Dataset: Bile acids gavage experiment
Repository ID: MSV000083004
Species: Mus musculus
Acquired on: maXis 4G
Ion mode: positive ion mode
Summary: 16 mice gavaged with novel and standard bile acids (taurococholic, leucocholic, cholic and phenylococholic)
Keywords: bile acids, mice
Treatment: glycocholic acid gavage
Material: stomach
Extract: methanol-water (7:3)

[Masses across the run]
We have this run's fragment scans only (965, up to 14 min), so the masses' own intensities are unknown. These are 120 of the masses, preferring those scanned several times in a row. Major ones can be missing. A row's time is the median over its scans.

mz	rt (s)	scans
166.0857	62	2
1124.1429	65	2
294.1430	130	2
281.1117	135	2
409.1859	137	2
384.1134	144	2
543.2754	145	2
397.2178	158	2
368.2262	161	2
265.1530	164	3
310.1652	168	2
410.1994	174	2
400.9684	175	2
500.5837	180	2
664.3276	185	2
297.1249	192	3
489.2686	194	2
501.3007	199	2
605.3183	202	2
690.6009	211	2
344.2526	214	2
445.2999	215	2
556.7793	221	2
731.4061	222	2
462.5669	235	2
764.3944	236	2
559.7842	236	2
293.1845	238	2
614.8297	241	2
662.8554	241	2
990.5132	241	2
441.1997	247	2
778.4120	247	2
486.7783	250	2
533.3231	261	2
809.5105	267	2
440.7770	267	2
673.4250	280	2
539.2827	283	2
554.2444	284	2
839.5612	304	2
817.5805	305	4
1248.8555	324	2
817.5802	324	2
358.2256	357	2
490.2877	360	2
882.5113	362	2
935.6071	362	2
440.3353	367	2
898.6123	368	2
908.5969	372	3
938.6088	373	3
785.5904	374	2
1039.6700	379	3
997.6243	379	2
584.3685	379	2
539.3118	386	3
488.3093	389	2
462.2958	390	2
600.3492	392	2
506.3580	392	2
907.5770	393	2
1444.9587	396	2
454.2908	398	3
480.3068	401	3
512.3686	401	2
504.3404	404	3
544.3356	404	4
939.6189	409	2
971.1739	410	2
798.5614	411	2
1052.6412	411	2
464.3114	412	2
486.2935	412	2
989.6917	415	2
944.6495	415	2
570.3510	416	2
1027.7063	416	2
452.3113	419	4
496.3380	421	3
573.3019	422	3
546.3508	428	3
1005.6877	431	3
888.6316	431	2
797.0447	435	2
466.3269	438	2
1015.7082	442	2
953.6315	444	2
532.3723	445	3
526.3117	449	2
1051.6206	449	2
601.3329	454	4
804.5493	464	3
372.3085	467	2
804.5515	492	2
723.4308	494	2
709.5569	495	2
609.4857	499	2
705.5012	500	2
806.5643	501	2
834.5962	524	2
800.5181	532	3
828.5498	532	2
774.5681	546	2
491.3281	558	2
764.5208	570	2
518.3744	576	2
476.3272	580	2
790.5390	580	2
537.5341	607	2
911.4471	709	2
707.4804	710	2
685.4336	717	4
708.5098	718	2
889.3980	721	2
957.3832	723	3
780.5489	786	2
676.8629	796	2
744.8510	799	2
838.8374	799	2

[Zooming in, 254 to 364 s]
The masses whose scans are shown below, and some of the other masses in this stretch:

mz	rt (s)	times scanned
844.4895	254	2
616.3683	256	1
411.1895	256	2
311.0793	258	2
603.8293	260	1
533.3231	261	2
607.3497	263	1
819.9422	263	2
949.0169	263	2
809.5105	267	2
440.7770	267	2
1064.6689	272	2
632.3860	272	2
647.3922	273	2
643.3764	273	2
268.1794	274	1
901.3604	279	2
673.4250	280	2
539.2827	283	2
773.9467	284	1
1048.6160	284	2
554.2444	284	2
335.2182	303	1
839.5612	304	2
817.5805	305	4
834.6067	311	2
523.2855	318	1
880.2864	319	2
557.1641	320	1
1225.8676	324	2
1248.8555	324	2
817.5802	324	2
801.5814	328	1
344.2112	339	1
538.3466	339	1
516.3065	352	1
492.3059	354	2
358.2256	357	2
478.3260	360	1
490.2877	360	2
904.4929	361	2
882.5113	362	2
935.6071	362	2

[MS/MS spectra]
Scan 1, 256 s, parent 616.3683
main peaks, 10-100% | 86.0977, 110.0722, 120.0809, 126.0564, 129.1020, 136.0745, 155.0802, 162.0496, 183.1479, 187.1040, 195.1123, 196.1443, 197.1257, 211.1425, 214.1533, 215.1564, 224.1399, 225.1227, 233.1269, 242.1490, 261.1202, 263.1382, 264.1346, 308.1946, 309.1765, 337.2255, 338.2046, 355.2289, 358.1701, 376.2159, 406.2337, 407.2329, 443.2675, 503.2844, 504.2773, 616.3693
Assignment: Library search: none. No confident formula. Low-mass fragments fit 120.0809 C8H10N+, 86.0977 C5H12N+.

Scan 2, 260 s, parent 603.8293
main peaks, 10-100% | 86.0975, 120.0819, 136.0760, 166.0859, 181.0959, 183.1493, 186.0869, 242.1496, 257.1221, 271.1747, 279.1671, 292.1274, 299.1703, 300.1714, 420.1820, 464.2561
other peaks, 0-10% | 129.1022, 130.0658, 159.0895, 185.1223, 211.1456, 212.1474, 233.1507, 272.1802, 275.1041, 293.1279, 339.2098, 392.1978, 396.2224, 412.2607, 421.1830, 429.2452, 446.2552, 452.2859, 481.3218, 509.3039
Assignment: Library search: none. No confident formula. Low-mass fragments fit 130.0658 C9H8N+, 120.0819 C8H10N+, 86.0975 C5H12N+.

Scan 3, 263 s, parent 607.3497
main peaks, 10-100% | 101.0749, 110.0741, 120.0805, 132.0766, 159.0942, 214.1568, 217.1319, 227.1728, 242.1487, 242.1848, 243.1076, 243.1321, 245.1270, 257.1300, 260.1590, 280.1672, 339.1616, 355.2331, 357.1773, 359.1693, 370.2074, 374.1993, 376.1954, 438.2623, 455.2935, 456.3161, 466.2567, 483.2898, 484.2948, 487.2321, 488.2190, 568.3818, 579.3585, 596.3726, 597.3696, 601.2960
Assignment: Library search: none. No confident formula. Neutral losses: CO to 579.3585. Low-mass fragments fit 120.0805 C8H10N+.

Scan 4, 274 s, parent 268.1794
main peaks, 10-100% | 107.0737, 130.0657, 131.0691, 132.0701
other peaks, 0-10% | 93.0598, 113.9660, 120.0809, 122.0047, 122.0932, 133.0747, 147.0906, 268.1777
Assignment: Best ion formula, uncertain: C17H22N3+. Confidence 0.82.
Fragment ions: 107.0737 C7H9N+•; 120.0809 C8H10N+ loss of C9H12N2; 130.0657 C9H8N+ loss of C8H14N2

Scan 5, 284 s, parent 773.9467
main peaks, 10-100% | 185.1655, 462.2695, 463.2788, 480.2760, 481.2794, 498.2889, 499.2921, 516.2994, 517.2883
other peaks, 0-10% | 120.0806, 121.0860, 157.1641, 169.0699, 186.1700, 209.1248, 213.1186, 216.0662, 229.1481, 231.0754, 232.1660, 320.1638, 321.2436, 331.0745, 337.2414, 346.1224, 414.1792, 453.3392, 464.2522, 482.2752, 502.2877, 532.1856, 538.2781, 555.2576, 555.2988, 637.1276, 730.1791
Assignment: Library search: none. No confident formula. Low-mass fragments fit 121.0860 C5H13O3+, 120.0806 C8H10N+.

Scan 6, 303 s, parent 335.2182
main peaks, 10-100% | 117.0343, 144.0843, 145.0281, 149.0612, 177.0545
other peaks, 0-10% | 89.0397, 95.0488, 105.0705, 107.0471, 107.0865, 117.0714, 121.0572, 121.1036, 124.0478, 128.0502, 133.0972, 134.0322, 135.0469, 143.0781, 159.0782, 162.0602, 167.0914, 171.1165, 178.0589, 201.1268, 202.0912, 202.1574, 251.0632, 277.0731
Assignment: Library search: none. No confident formula. Low-mass fragments fit 133.0972 C5H13N2O2+, 105.0705 C8H9+, 89.0397 C7H5+.

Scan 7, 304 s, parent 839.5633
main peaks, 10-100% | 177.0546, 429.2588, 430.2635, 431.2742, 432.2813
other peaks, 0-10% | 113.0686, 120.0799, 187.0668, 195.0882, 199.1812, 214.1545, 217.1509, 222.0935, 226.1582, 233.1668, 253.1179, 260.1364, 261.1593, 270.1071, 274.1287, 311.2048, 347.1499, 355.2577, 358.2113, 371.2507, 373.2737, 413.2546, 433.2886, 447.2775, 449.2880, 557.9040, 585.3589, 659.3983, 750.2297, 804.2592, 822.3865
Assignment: Composition C48H80NaO10+; not identified further. Confidence 1.00. Class: Steroids and steroid derivatives.
Fragment ions: 177.0546 C10H9O3+; 447.2775 C26H39O6+; 585.3589 C29H54NaO10+

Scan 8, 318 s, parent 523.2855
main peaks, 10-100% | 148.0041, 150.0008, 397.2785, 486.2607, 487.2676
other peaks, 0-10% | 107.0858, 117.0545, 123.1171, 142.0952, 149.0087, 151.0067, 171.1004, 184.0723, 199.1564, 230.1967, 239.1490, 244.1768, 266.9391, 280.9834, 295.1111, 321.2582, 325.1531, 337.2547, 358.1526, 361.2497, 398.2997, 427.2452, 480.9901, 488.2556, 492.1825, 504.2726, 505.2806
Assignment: Best ion formula, uncertain: C26H45NNaO6S+. The selected precursor is its M+1 isotope peak. Confidence 0.76.

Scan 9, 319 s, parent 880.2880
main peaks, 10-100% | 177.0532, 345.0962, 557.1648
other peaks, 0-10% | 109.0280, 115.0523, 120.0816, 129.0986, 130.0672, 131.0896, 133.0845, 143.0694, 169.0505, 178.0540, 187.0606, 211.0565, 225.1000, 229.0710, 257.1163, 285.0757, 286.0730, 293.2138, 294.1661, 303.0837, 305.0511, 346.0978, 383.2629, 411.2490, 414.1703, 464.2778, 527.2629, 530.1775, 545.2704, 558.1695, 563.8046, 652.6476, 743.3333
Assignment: Composition C40H50NO21+; not identified further.

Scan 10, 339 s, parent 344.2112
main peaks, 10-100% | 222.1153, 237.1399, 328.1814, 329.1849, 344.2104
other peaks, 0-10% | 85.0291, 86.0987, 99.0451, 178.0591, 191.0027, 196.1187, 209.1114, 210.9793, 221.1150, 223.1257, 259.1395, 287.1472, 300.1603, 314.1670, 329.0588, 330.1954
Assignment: C23H26N3+; most likely C23H25N3 as [M+H]+. No structure assigned.

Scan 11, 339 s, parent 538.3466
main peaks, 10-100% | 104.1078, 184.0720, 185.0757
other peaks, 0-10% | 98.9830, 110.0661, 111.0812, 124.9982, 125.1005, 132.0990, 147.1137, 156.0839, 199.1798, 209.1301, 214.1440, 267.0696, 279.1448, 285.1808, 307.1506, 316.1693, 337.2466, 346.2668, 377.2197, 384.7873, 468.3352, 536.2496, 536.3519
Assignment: Composition C26H53NO8P+; not identified further. This scan alone may not settle the call.

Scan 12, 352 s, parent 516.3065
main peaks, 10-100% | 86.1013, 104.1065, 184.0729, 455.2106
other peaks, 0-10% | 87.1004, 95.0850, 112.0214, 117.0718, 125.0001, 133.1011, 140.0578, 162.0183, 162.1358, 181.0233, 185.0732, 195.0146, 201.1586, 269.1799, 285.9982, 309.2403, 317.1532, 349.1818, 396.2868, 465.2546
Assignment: LPC 18:4, C26H46NO7P, [M+H]+; lysophosphatidylcholine by its class-specific fragments. Double-bond position and branching are not determined.
Fragment ions: 95.0850 C7H11+; 104.1065 C5H14NO+; 125.0001 C2H6O4P+; 133.1011 C10H13+; 184.0729 C5H15NO4P+; 317.1532 C15H26O5P+ loss of C11H21NO2; 396.2868 C19H43NO5P+ loss of C7H4O2

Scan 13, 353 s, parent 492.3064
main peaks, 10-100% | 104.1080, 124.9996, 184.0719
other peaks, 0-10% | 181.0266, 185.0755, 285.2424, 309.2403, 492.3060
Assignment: Lipid: LPC 16:2 (C24H46NO7P, [M+H]+). Double-bond position and branching are not determined.
Fragment ions: 104.1080 C5H14NO+; 124.9996 C2H6O4P+; 492.3060 C24H47NO7P+ (precursor)

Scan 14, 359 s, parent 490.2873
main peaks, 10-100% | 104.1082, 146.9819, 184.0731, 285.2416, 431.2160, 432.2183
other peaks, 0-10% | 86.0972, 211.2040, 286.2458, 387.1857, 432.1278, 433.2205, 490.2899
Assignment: [M+Na]+ of C22H46NO7P. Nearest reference: LPC 14:0; the fit is partial. (lysophosphatidylcholine).
Fragment ions: 86.0972 C5H12N+; 104.1082 C5H14NO+; 146.9819 C2H5NaO4P+; 285.2416 C17H33O3+; 431.2160 C19H37NaO7P+ loss of C3H9N; 490.2899 C22H46NNaO7P+ (precursor)

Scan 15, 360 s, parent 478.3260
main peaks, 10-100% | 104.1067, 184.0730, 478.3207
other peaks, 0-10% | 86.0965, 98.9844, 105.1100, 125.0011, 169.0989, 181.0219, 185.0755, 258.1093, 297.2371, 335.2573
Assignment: Composition C24H49NO6P+; not identified further. Confidence 1.00. Class: Glycerophospholipids.
Fragment ions: 104.1067 C5H14NO+; 125.0011 C2H6O4P+; 184.0730 C5H15NO4P+; 335.2573 C21H35O3+

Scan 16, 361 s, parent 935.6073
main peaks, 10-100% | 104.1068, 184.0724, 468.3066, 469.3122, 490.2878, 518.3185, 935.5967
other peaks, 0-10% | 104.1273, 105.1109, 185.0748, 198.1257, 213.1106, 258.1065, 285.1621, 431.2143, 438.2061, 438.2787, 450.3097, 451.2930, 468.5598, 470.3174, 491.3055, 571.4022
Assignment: Comes out with scan 14, and together they fit one molecule, C22H46NO7P, as [M+Na]+ there and [2M+H]+ here. So this ion is probably C44H93N2O14P2+.
Fragment ions: 104.1068 C5H14NO+; 184.0724 C5H15NO4P+

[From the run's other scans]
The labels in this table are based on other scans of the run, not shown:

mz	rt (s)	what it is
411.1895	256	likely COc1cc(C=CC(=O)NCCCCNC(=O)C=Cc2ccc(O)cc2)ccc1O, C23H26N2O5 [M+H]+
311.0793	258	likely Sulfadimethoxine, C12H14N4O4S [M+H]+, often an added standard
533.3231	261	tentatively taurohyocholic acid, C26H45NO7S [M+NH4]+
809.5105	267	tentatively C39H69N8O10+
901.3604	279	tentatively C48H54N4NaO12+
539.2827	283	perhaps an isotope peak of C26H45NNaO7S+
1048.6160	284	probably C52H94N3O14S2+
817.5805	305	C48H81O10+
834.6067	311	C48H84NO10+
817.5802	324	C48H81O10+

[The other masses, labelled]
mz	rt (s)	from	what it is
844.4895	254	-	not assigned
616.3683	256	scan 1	not assigned
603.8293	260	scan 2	not assigned
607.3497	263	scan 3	not assigned
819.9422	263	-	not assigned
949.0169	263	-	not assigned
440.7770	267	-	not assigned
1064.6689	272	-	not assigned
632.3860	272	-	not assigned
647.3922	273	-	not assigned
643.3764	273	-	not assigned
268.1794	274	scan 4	tentatively C17H22N3+
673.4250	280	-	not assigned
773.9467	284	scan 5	not assigned
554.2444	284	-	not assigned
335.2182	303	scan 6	not assigned
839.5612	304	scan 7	C48H80NaO10+
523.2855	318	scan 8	perhaps an isotope peak of C26H45NNaO6S+
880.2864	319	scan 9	probably C40H50NO21+
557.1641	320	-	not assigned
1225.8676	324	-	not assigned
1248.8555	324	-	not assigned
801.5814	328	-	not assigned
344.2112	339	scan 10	probably C23H25N3 [M+H]+
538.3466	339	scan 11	probably C26H53NO8P+
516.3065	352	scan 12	LPC 18:4, C26H46NO7P [M+H]+
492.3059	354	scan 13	LPC 16:2, C24H46NO7P [M+H]+
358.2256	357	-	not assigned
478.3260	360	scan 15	C24H49NO6P+
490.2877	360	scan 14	tentatively LPC 14:0 or an isomer, C22H46NO7P [M+Na]+
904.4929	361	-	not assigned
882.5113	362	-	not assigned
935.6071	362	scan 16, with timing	probably [2M+H]+ of the molecule that gives 490.2877 (tentatively LPC 14:0 or an isomer)

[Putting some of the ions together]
- At 360 s, 2 masses probably come from one molecule, tentatively LPC 14:0 or an isomer (C22H46NO7P): 490.2877 [M+Na]+ and 935.6071 [2M+H]+.